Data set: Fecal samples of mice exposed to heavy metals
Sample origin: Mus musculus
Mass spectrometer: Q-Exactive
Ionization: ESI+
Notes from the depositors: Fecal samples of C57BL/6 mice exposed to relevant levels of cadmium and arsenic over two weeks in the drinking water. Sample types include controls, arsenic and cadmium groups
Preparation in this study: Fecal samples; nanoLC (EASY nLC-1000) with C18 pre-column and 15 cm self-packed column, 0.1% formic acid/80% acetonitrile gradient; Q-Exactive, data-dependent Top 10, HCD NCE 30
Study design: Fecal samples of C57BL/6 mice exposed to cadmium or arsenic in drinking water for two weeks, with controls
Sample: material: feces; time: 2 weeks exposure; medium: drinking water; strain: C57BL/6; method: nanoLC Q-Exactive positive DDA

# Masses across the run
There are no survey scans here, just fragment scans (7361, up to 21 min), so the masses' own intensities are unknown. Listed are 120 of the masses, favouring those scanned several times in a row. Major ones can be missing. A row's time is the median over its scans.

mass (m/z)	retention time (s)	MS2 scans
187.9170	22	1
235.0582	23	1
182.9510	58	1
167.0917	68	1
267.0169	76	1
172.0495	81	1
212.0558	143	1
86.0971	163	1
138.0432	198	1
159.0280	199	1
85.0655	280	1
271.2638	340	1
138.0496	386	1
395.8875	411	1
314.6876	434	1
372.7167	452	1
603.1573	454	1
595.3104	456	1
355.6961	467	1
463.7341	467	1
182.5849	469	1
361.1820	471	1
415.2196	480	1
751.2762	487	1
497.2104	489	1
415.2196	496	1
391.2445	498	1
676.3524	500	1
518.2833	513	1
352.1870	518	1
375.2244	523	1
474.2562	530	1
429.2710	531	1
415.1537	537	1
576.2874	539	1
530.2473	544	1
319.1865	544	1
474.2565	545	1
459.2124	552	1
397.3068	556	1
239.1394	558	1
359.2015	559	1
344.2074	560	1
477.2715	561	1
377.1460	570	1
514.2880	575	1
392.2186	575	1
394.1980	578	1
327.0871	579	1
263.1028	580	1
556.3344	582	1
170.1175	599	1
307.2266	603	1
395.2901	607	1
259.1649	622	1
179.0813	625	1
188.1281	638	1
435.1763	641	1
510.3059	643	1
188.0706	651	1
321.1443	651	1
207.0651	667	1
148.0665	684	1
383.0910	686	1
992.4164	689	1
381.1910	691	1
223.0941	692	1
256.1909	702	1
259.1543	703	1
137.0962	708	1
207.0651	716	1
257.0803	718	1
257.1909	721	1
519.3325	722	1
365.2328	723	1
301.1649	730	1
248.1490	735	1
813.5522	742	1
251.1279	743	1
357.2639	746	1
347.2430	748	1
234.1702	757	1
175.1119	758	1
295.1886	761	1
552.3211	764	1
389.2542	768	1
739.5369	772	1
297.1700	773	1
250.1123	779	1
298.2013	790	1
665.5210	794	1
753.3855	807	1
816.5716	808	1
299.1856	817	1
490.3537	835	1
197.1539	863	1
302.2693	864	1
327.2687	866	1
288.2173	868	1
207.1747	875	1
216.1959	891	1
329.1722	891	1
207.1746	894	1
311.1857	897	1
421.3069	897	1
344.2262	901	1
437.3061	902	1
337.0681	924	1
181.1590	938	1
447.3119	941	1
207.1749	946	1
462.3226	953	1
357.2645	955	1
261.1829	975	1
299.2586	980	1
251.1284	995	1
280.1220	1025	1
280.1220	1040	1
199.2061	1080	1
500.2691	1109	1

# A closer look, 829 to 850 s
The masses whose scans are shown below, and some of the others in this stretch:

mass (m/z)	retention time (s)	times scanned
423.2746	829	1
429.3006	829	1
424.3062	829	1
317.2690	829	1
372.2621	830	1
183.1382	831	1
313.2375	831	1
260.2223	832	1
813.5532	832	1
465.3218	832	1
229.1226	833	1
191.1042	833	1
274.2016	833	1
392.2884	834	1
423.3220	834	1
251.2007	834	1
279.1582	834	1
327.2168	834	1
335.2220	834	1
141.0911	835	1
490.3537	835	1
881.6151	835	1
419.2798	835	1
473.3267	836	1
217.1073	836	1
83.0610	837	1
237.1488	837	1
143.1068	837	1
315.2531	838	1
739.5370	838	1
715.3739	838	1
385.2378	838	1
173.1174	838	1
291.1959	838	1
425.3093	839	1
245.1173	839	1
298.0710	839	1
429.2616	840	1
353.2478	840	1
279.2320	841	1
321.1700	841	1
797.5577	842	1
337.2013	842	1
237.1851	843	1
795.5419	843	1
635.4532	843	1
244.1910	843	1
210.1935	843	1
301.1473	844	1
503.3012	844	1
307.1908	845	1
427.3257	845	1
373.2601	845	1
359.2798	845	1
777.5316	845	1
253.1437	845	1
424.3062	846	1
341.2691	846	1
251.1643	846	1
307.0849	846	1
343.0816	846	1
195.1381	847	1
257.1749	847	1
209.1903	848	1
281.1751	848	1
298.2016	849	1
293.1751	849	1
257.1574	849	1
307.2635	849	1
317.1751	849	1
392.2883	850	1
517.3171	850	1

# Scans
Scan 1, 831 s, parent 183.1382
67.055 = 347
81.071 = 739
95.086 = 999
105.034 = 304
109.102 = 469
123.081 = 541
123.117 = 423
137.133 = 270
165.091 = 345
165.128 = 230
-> Likely formula C11H18O2 ([M+H]+, ion C11H19O2+).
Peaks: 165.128 = C11H17O+; 137.133 = C10H17+; 123.117 = C9H15+; 123.081 = C8H11O+; 109.102 = C8H13+; 95.086 = C7H11+; 81.071 = C6H9+; 67.055 = C5H7+

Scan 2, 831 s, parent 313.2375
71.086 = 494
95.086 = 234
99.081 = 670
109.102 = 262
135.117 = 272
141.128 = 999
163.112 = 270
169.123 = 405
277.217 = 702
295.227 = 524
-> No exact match. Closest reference: FA 18:2;O ([M+H]+ 297.2424), shifted by +15.9949 (+O). That gives C18H32O4 ([M+H]+). Treat the relationship as a lead only.
Peaks: 295.227 = C18H31O3+; 277.217 = C18H29O2+; 169.123 = C10H17O2+; 163.112 = C11H15O+; 135.117 = C10H15+; 109.102 = C8H13+; 99.081 = C6H11O+; 95.086 = C7H11+; 71.086 = C5H11+

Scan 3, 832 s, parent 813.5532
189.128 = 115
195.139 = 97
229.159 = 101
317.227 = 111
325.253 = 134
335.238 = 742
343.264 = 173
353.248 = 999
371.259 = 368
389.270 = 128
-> Ion formula C48H77O10+; adduct and structure open. Class: Steroids and steroid derivatives.
Peaks: 389.270 = C24H37O4+; 371.259 = C24H35O3+; 353.248 = C24H33O2+; 343.264 = C23H35O2+; 335.238 = C24H31O+; 325.253 = C23H33O+; 317.227 = C24H29+; 229.159 = C16H21O+; 195.139 = C12H19O2+; 189.128 = C13H17O+
Possible structures for C24H38O5 [2M+H]+ (probability): CC(CCC(=O)O)C1CCC2C3C(O)C(=O)C4CC(O)CCC4(C)C3CCC12C: 14%; none of these: 86%

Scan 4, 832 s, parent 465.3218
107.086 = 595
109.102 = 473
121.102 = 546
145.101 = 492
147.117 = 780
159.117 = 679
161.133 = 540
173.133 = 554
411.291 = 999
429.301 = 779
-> Likely formula C27H44O6 ([M+H]+, ion C27H45O6+). Class: Steroids and steroid derivatives.
Peaks: 429.301 = C27H41O4+; 411.291 = C27H39O3+; 173.133 = C13H17+; 161.133 = C12H17+; 159.117 = C12H15+; 147.117 = C11H15+; 145.101 = C11H13+; 121.102 = C9H13+; 109.102 = C8H13+; 107.086 = C8H11+

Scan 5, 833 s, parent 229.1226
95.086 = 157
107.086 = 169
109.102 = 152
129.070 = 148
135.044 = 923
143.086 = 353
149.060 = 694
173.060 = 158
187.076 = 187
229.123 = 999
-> Ion formula C15H17O2+; adduct and structure open.
Peaks: 229.123 = C15H17O2+ (precursor); 187.076 = C12H11O2+; 173.060 = C11H9O2+; 149.060 = C9H9O2+; 143.086 = C11H11+; 135.044 = C8H7O2+; 129.070 = C10H9+; 109.102 = C8H13+; 107.086 = C8H11+; 95.086 = C7H11+

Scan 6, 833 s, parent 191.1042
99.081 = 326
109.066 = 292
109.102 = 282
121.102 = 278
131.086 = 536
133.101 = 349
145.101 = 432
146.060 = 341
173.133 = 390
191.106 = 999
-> Ion formula C10H16NaO2+; adduct and structure open. Another ion of the same compound would help confirm this.
Peaks: 191.106 = C10H16NaO2+ (precursor); 133.101 = C10H13+; 131.086 = C10H11+; 121.102 = C9H13+; 109.102 = C8H13+; 109.066 = C7H9O+; 99.081 = C6H11O+

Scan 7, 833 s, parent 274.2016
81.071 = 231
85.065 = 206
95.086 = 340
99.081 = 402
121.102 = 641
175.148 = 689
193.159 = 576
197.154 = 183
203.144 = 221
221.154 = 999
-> Ion formula C14H28NO4+; adduct and structure open.
Peaks: 221.154 = C14H21O2+; 203.144 = C14H19O+; 197.154 = C12H21O2+; 193.159 = C13H21O+; 175.148 = C13H19+; 121.102 = C9H13+; 99.081 = C6H11O+; 95.086 = C7H11+; 85.065 = C5H9O+; 81.071 = C6H9+

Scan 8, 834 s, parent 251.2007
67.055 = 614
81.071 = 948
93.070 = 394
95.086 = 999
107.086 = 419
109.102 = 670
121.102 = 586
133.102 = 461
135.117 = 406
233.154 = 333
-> Ion formula C16H27O2+; adduct and structure open. Class: Fatty Acyls.
Peaks: 135.117 = C10H15+; 133.102 = C10H13+; 121.102 = C9H13+; 109.102 = C8H13+; 107.086 = C8H11+; 95.086 = C7H11+; 93.070 = C7H9+; 81.071 = C6H9+; 67.055 = C5H7+

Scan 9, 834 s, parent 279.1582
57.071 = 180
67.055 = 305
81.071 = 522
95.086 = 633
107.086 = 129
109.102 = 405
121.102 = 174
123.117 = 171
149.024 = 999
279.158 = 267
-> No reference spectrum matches. No confident formula. Small ions: 123.117 C9H15+, 121.102 C9H13+, 109.102 C8H13+, 107.086 C8H11+, 95.086 C7H11+, 81.071 C6H9+, 67.055 C5H7+, 57.071 C4H9+.

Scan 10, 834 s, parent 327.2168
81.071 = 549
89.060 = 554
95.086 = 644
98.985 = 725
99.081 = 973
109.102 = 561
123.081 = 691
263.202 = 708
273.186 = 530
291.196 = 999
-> Ion formula probably C18H31O5+.
Peaks: 291.196 = C18H27O3+; 273.186 = C18H25O2+; 263.202 = C17H27O2+; 123.081 = C8H11O+; 109.102 = C8H13+; 99.081 = C6H11O+; 95.086 = C7H11+; 81.071 = C6H9+

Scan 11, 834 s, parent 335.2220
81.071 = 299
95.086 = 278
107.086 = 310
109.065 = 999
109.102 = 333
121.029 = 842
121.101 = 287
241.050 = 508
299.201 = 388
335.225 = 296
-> Likely formula C20H30O4 ([M+H]+, ion C20H31O4+).
Peaks: 335.225 = C20H31O4+ (precursor); 299.201 = C20H27O2+; 121.101 = C9H13+; 121.029 = C7H5O2+; 109.102 = C8H13+; 109.065 = C7H9O+; 107.086 = C8H11+; 95.086 = C7H11+; 81.071 = C6H9+

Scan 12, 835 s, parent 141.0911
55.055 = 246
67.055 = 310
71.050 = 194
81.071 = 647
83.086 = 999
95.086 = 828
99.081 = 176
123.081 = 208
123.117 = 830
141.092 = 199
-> Likely formula C8H12O2 ([M+H]+, ion C8H13O2+).
Peaks: 141.092 = C8H13O2+ (precursor); 123.081 = C8H11O+; 99.081 = C6H11O+; 95.086 = C7H11+; 83.086 = C6H11+; 81.071 = C6H9+; 71.050 = C4H7O+; 67.055 = C5H7+; 55.055 = C4H7+

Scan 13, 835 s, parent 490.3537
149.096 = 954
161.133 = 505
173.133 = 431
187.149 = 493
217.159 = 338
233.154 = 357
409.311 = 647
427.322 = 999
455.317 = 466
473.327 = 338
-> Ion formula C29H48NO5+; adduct and structure open.
Peaks: 473.327 = C29H45O5+; 455.317 = C29H43O4+; 427.322 = C28H43O3+; 409.311 = C28H41O2+; 233.154 = C15H21O2+; 217.159 = C15H21O+; 187.149 = C14H19+; 173.133 = C13H17+; 161.133 = C12H17+; 149.096 = C10H13O+

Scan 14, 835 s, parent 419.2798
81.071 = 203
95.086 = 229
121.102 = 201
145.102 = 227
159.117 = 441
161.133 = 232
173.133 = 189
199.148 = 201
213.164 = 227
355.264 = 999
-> Ion formula C25H39O5+; adduct and structure open. Class: Steroids and steroid derivatives.
Peaks: 355.264 = C24H35O2+; 213.164 = C16H21+; 199.148 = C15H19+; 173.133 = C13H17+; 161.133 = C12H17+; 159.117 = C12H15+; 145.102 = C11H13+; 121.102 = C9H13+; 95.086 = C7H11+; 81.071 = C6H9+

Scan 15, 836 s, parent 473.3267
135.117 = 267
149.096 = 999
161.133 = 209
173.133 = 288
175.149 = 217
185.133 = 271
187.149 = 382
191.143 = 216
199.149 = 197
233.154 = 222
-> Level 3: related to the [M+H]+ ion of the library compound, C=C(C)C1CCC2(C(=O)O)CCC3(C)C(CCC4C5(C)CCC(=O)C(C)(C)C5C(O)CC43C)C12, with +O -CH2 (+1.9793 Da). That gives C29H44O5 ([M+H]+). Treat the relationship as a lead only.
Peaks: 233.154 = C15H21O2+; 199.149 = C15H19+; 191.143 = C13H19O+; 187.149 = C14H19+; 185.133 = C14H17+; 175.149 = C13H19+; 173.133 = C13H17+; 161.133 = C12H17+; 149.096 = C10H13O+; 135.117 = C10H15+

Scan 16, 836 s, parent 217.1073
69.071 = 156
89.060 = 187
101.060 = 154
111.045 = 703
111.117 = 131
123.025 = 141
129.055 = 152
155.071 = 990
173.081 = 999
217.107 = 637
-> Likely formula C10H16O5 ([M+H]+, ion C10H17O5+).
Peaks: 217.107 = C10H17O5+ (precursor); 173.081 = C8H13O4+; 155.071 = C8H11O3+; 129.055 = C6H9O3+; 111.117 = C8H15+; 111.045 = C6H7O2+; 101.060 = C5H9O2+; 89.060 = C4H9O2+; 69.071 = C5H9+

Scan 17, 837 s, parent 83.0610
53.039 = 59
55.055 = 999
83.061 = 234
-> Likely formula C4H6N2 ([M+H]+, ion C4H7N2+).

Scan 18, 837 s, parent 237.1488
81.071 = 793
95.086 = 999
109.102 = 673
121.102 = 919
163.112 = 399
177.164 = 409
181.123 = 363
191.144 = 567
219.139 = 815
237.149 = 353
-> Level 3: related to the [M+H]+ ion of Walleminone, C=C1CC(O)C(O)C(C)C(=O)CC2C1CC2(C)C, with -CH4 (-16.0313 Da). So [M+H]+ of C14H20O3. The formula is firmer than the structure.
Peaks: 237.149 = C14H21O3+ (precursor); 219.139 = C14H19O2+; 181.123 = C11H17O2+; 163.112 = C11H15O+; 121.102 = C9H13+; 109.102 = C8H13+; 95.086 = C7H11+; 81.071 = C6H9+

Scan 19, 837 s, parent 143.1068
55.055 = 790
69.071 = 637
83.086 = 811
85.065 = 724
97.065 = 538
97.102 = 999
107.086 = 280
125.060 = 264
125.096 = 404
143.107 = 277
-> Likely formula C8H14O2 ([M+H]+, ion C8H15O2+).
Peaks: 143.107 = C8H15O2+ (precursor); 125.096 = C8H13O+; 107.086 = C8H11+; 97.102 = C7H13+; 97.065 = C6H9O+; 85.065 = C5H9O+; 83.086 = C6H11+; 69.071 = C5H9+; 55.055 = C4H7+

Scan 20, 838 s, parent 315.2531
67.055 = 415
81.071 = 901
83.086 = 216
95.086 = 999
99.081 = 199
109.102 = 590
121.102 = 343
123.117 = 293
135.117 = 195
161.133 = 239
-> Likely formula C18H34O4 ([M+H]+, ion C18H35O4+).
Peaks: 161.133 = C12H17+; 135.117 = C10H15+; 123.117 = C9H15+; 121.102 = C9H13+; 109.102 = C8H13+; 99.081 = C6H11O+; 95.086 = C7H11+; 83.086 = C6H11+; 81.071 = C6H9+; 67.055 = C5H7+
Possible structures for C18H34O4 [M+H]+ (probability): 18-hydroxy-(9,10)-epoxy-octadecanoate, O=C(O)CCCCCCCC1OC1CCCCCCCCO: 10%; none of these: 90%

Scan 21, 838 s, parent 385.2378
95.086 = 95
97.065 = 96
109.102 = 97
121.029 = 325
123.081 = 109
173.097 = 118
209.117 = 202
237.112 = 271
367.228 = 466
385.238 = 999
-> Ion formula C24H33O4+; adduct and structure open.
Peaks: 385.238 = C24H33O4+ (precursor); 367.228 = C24H31O3+; 209.117 = C12H17O3+; 173.097 = C12H13O+; 123.081 = C8H11O+; 121.029 = C7H5O2+; 109.102 = C8H13+; 97.065 = C6H9O+; 95.086 = C7H11+

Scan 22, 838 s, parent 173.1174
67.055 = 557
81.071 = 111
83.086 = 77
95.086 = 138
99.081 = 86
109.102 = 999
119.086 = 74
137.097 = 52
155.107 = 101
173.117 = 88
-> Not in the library, but it fragments like FA 9:2 offset by +18.0106 = +H2O. Ion formula C9H17O3+. Most simply water added: a hydrated form, or a less dehydrated ion of the same compound, position undetermined. Treat the relationship as a lead only.
Peaks: 173.117 = C9H17O3+ (precursor); 155.107 = C9H15O2+; 137.097 = C9H13O+; 119.086 = C9H11+; 109.102 = C8H13+; 99.081 = C6H11O+; 95.086 = C7H11+; 83.086 = C6H11+; 81.071 = C6H9+; 67.055 = C5H7+

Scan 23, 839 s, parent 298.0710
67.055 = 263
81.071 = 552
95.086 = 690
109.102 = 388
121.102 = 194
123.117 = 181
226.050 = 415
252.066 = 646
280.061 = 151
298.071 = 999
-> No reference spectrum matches. No confident formula. Losses from the precursor: H2O to 280.061, CH2O2 to 252.066. Small ions: 95.086 C7H11+, 81.071 C6H9+, 67.055 C5H7+.

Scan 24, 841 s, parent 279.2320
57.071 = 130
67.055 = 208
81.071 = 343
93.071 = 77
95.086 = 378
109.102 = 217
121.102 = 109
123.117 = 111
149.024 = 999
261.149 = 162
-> Ion formula C18H31O2+; adduct and structure open. Class: Fatty Acyls.
Peaks: 123.117 = C9H15+; 121.102 = C9H13+; 109.102 = C8H13+; 95.086 = C7H11+; 93.071 = C7H9+; 81.071 = C6H9+; 67.055 = C5H7+; 57.071 = C4H9+

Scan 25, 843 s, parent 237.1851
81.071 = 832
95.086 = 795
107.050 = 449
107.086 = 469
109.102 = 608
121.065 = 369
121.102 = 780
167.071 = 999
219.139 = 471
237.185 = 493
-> Ion formula C15H25O2+; adduct and structure open.
Peaks: 237.185 = C15H25O2+ (precursor); 121.102 = C9H13+; 121.065 = C8H9O+; 109.102 = C8H13+; 107.086 = C8H11+; 107.050 = C7H7O+; 95.086 = C7H11+; 81.071 = C6H9+

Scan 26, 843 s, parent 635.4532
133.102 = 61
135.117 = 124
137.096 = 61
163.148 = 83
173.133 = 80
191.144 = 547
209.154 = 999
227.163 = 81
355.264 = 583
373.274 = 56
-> Ion formula probably C37H63O8+.
Peaks: 373.274 = C24H37O3+; 355.264 = C24H35O2+; 209.154 = C13H21O2+; 191.144 = C13H19O+; 173.133 = C13H17+; 163.148 = C12H19+; 137.096 = C9H13O+; 135.117 = C10H15+; 133.102 = C10H13+

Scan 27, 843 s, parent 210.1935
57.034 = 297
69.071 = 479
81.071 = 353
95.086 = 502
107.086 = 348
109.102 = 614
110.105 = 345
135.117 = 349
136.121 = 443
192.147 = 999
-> Likely formula C14H24O ([M+H]+, ion C14H25O+). What was isolated is the M+1 isotope of that ion.

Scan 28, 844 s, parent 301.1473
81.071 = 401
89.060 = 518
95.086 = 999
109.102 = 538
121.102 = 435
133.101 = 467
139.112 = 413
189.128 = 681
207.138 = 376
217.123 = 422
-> Ion formula probably C15H25O4S+.
Peaks: 217.123 = C14H17O2+; 207.138 = C13H19O2+; 189.128 = C13H17O+; 139.112 = C9H15O+; 133.101 = C10H13+; 121.102 = C9H13+; 109.102 = C8H13+; 95.086 = C7H11+; 81.071 = C6H9+

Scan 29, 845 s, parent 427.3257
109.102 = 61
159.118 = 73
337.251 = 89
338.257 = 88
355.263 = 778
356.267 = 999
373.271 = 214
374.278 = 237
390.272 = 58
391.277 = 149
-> Ion formula C24H44NO5+; adduct and structure open. What was isolated is the M+1 isotope of that ion.

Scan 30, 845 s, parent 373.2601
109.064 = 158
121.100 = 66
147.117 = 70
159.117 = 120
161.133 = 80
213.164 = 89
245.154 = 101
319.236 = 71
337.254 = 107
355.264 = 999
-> Ion formula probably C20H37O6+. A better scan would help confirm this. Much of the strong signal is not assigned to this ion.

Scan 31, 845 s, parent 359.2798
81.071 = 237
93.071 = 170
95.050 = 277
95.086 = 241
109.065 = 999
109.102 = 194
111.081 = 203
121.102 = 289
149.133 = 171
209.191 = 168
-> Likely formula C20H38O5 ([M+H]+, ion C20H39O5+).
Peaks: 209.191 = C14H25O+; 149.133 = C11H17+; 121.102 = C9H13+; 111.081 = C7H11O+; 109.102 = C8H13+; 109.065 = C7H9O+; 95.086 = C7H11+; 95.050 = C6H7O+; 93.071 = C7H9+; 81.071 = C6H9+

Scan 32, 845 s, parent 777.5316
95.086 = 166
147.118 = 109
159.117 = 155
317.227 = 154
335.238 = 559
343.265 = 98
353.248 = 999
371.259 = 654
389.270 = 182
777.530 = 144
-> Ion formula C48H73O8+; adduct and structure open. Class: Steroids and steroid derivatives.
Peaks: 777.530 = C48H73O8+ (precursor); 389.270 = C24H37O4+; 371.259 = C24H35O3+; 353.248 = C24H33O2+; 343.265 = C23H35O2+; 335.238 = C24H31O+; 317.227 = C24H29+; 159.117 = C12H15+; 147.118 = C11H15+; 95.086 = C7H11+

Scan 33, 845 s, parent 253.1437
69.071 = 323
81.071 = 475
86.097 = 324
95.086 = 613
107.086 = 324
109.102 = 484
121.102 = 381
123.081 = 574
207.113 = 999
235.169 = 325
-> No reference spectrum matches. No confident formula. Losses from the precursor: C5H8O4 to 121.102, C6H10O4 to 107.086. Small ions: 121.102 C9H13+, 109.102 C8H13+, 107.086 C8H11+, 95.086 C7H11+, 86.097 C5H12N+, 81.071 C6H9+, 69.071 C5H9+. Possible markers: 86.097 (leucine or isoleucine immonium).

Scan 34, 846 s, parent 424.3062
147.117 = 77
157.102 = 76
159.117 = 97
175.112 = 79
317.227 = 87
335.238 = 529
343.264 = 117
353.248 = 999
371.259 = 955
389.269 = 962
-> Ion formula C24H42NO5+; adduct and structure open. Class: Steroids and steroid derivatives.
Peaks: 389.269 = C24H37O4+; 371.259 = C24H35O3+; 353.248 = C24H33O2+; 343.264 = C23H35O2+; 335.238 = C24H31O+; 175.112 = C12H15O+; 159.117 = C12H15+; 157.102 = C12H13+; 147.117 = C11H15+

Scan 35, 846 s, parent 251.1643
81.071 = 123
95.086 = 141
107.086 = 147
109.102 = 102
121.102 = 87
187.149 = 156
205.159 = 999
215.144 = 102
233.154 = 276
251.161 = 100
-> Ion formula C15H23O3+; adduct and structure open.
Peaks: 233.154 = C15H21O2+; 215.144 = C15H19O+; 205.159 = C14H21O+; 187.149 = C14H19+; 121.102 = C9H13+; 109.102 = C8H13+; 107.086 = C8H11+; 95.086 = C7H11+; 81.071 = C6H9+

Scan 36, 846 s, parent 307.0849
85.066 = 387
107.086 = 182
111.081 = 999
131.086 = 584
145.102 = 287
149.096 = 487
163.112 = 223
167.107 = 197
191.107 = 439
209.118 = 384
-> Ion formula probably C12H19O7S+.
Peaks: 209.118 = C12H17O3+; 167.107 = C10H15O2+; 163.112 = C11H15O+; 149.096 = C10H13O+; 145.102 = C11H13+; 131.086 = C10H11+; 111.081 = C7H11O+; 107.086 = C8H11+; 85.066 = C5H9O+

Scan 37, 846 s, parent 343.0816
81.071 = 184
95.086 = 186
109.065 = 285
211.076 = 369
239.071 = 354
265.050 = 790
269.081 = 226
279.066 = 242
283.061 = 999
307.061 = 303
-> Likely formula C18H14O7 ([M+H]+, ion C18H15O7+).
Peaks: 307.061 = C18H11O5+; 283.061 = C16H11O5+; 279.066 = C17H11O4+; 269.081 = C16H13O4+; 265.050 = C16H9O4+; 239.071 = C15H11O3+; 211.076 = C14H11O2+; 109.065 = C7H9O+; 81.071 = C6H9+

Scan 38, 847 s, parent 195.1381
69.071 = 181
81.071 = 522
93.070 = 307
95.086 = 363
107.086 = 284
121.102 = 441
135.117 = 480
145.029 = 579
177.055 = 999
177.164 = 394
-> Ion formula C12H19O2+; adduct and structure open.
Peaks: 135.117 = C10H15+; 121.102 = C9H13+; 107.086 = C8H11+; 95.086 = C7H11+; 93.070 = C7H9+; 81.071 = C6H9+; 69.071 = C5H9+

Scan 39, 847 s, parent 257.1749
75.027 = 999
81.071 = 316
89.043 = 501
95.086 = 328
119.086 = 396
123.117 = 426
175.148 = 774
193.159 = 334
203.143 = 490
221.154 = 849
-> Ion formula C14H25O4+; adduct and structure open.
Peaks: 221.154 = C14H21O2+; 203.143 = C14H19O+; 193.159 = C13H21O+; 175.148 = C13H19+; 123.117 = C9H15+; 119.086 = C9H11+; 95.086 = C7H11+; 81.071 = C6H9+

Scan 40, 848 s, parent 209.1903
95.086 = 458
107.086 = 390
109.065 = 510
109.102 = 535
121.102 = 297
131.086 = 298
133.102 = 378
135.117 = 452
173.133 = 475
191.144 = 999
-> Likely formula C14H24O ([M+H]+, ion C14H25O+).
Peaks: 135.117 = C10H15+; 121.102 = C9H13+; 109.102 = C8H13+; 109.065 = C7H9O+; 107.086 = C8H11+; 95.086 = C7H11+

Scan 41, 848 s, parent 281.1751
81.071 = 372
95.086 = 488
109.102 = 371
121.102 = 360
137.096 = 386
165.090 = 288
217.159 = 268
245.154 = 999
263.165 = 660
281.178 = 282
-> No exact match. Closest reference: FA 18:2;O3 ([M+H-H2O]+ 311.2217), shifted by -30.0470 (-C2H6). Ion formula C16H25O4+. Treat the relationship as a lead only.
Peaks: 281.178 = C16H25O4+ (precursor); 263.165 = C16H23O3+; 245.154 = C16H21O2+; 137.096 = C9H13O+; 121.102 = C9H13+; 109.102 = C8H13+; 95.086 = C7H11+; 81.071 = C6H9+

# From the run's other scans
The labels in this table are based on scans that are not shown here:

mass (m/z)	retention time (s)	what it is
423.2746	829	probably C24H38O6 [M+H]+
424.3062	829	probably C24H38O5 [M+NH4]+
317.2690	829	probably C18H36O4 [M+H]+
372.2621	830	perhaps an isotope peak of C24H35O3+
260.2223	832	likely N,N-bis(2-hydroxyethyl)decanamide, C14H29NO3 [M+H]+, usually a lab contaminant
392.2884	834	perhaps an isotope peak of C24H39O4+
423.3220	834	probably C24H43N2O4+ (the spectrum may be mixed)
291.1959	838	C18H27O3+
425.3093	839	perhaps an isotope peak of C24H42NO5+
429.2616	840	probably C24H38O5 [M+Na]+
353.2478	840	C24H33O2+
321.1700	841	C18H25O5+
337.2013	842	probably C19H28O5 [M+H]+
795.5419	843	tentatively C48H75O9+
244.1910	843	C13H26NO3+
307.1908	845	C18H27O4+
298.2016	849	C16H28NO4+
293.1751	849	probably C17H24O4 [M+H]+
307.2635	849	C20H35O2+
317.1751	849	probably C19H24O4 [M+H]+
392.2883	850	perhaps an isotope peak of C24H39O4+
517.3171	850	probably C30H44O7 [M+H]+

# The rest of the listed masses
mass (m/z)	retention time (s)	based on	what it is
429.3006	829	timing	probably [M+H-2H2O]+ of the molecule that gives 465.3218 (C27H44O6)
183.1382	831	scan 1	probably C11H18O2 [M+H]+
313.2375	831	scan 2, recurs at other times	probably C18H32O4 [M+H]+ (perhaps background, or a peak's tail)
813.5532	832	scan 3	C48H77O10+
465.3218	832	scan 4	probably C27H44O6 [M+H]+
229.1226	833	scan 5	C15H17O2+
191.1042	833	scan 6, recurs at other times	probably C10H16NaO2+ (perhaps background, or a peak's tail)
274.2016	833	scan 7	C14H28NO4+
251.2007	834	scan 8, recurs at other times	C16H27O2+ (perhaps background, or a peak's tail)
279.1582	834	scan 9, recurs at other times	unknown (perhaps background, or a peak's tail)
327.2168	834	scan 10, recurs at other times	tentatively C18H31O5+ (perhaps background, or a peak's tail)
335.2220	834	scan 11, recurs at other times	probably C20H30O4 [M+H]+ (perhaps background, or a peak's tail)
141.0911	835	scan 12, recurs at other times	probably C8H12O2 [M+H]+ (perhaps background, or a peak's tail)
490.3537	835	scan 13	C29H48NO5+
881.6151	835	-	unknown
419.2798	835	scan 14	C25H39O5+
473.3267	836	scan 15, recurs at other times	probably C29H44O5 [M+H]+ (perhaps background, or a peak's tail)
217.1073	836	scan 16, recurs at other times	probably C10H16O5 [M+H]+ (perhaps background, or a peak's tail)
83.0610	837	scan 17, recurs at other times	probably C4H6N2 [M+H]+ (perhaps background, or a peak's tail)
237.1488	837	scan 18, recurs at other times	probably C14H20O3 [M+H]+ (perhaps background, or a peak's tail)
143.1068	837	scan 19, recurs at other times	probably C8H14O2 [M+H]+ (perhaps background, or a peak's tail)
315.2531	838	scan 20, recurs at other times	probably C18H34O4 [M+H]+ (perhaps background, or a peak's tail)
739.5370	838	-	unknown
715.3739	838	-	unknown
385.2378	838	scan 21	C24H33O4+
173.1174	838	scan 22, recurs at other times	C9H17O3+ (perhaps background, or a peak's tail)
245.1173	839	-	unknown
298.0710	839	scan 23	unknown
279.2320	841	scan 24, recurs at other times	C18H31O2+ (perhaps background, or a peak's tail)
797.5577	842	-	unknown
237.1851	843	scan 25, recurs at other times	C15H25O2+ (perhaps background, or a peak's tail)
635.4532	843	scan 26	tentatively C37H63O8+
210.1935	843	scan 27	perhaps an isotope peak of C14H25O+
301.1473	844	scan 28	tentatively C15H25O4S+
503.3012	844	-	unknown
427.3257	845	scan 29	perhaps an isotope peak of C24H44NO5+
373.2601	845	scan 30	tentatively C20H37O6+ (the spectrum may be mixed)
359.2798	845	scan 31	probably C20H38O5 [M+H]+
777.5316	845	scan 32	C48H73O8+
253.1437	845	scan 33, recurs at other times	unknown (perhaps background, or a peak's tail)
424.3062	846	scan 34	C24H42NO5+
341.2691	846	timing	probably [M+H-H2O]+ of the molecule that gives 359.2798 (C20H38O5)
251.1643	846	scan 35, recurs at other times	C15H23O3+ (perhaps background, or a peak's tail)
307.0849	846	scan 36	tentatively C12H19O7S+
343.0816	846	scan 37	probably C18H14O7 [M+H]+
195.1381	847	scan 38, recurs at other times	C12H19O2+ (perhaps background, or a peak's tail)
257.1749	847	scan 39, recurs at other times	C14H25O4+ (perhaps background, or a peak's tail)
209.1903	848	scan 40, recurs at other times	probably C14H24O [M+H]+ (perhaps background, or a peak's tail)
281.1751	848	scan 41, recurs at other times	C16H25O4+ (perhaps background, or a peak's tail)
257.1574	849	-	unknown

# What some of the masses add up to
- At 832 s, 2 masses probably come from one molecule, C27H44O6: 465.3218 [M+H]+ and 429.3006 [M+H-2H2O]+.
- At 845 s, 2 masses probably come from one molecule, C20H38O5: 359.2798 [M+H]+ and 341.2691 [M+H-H2O]+.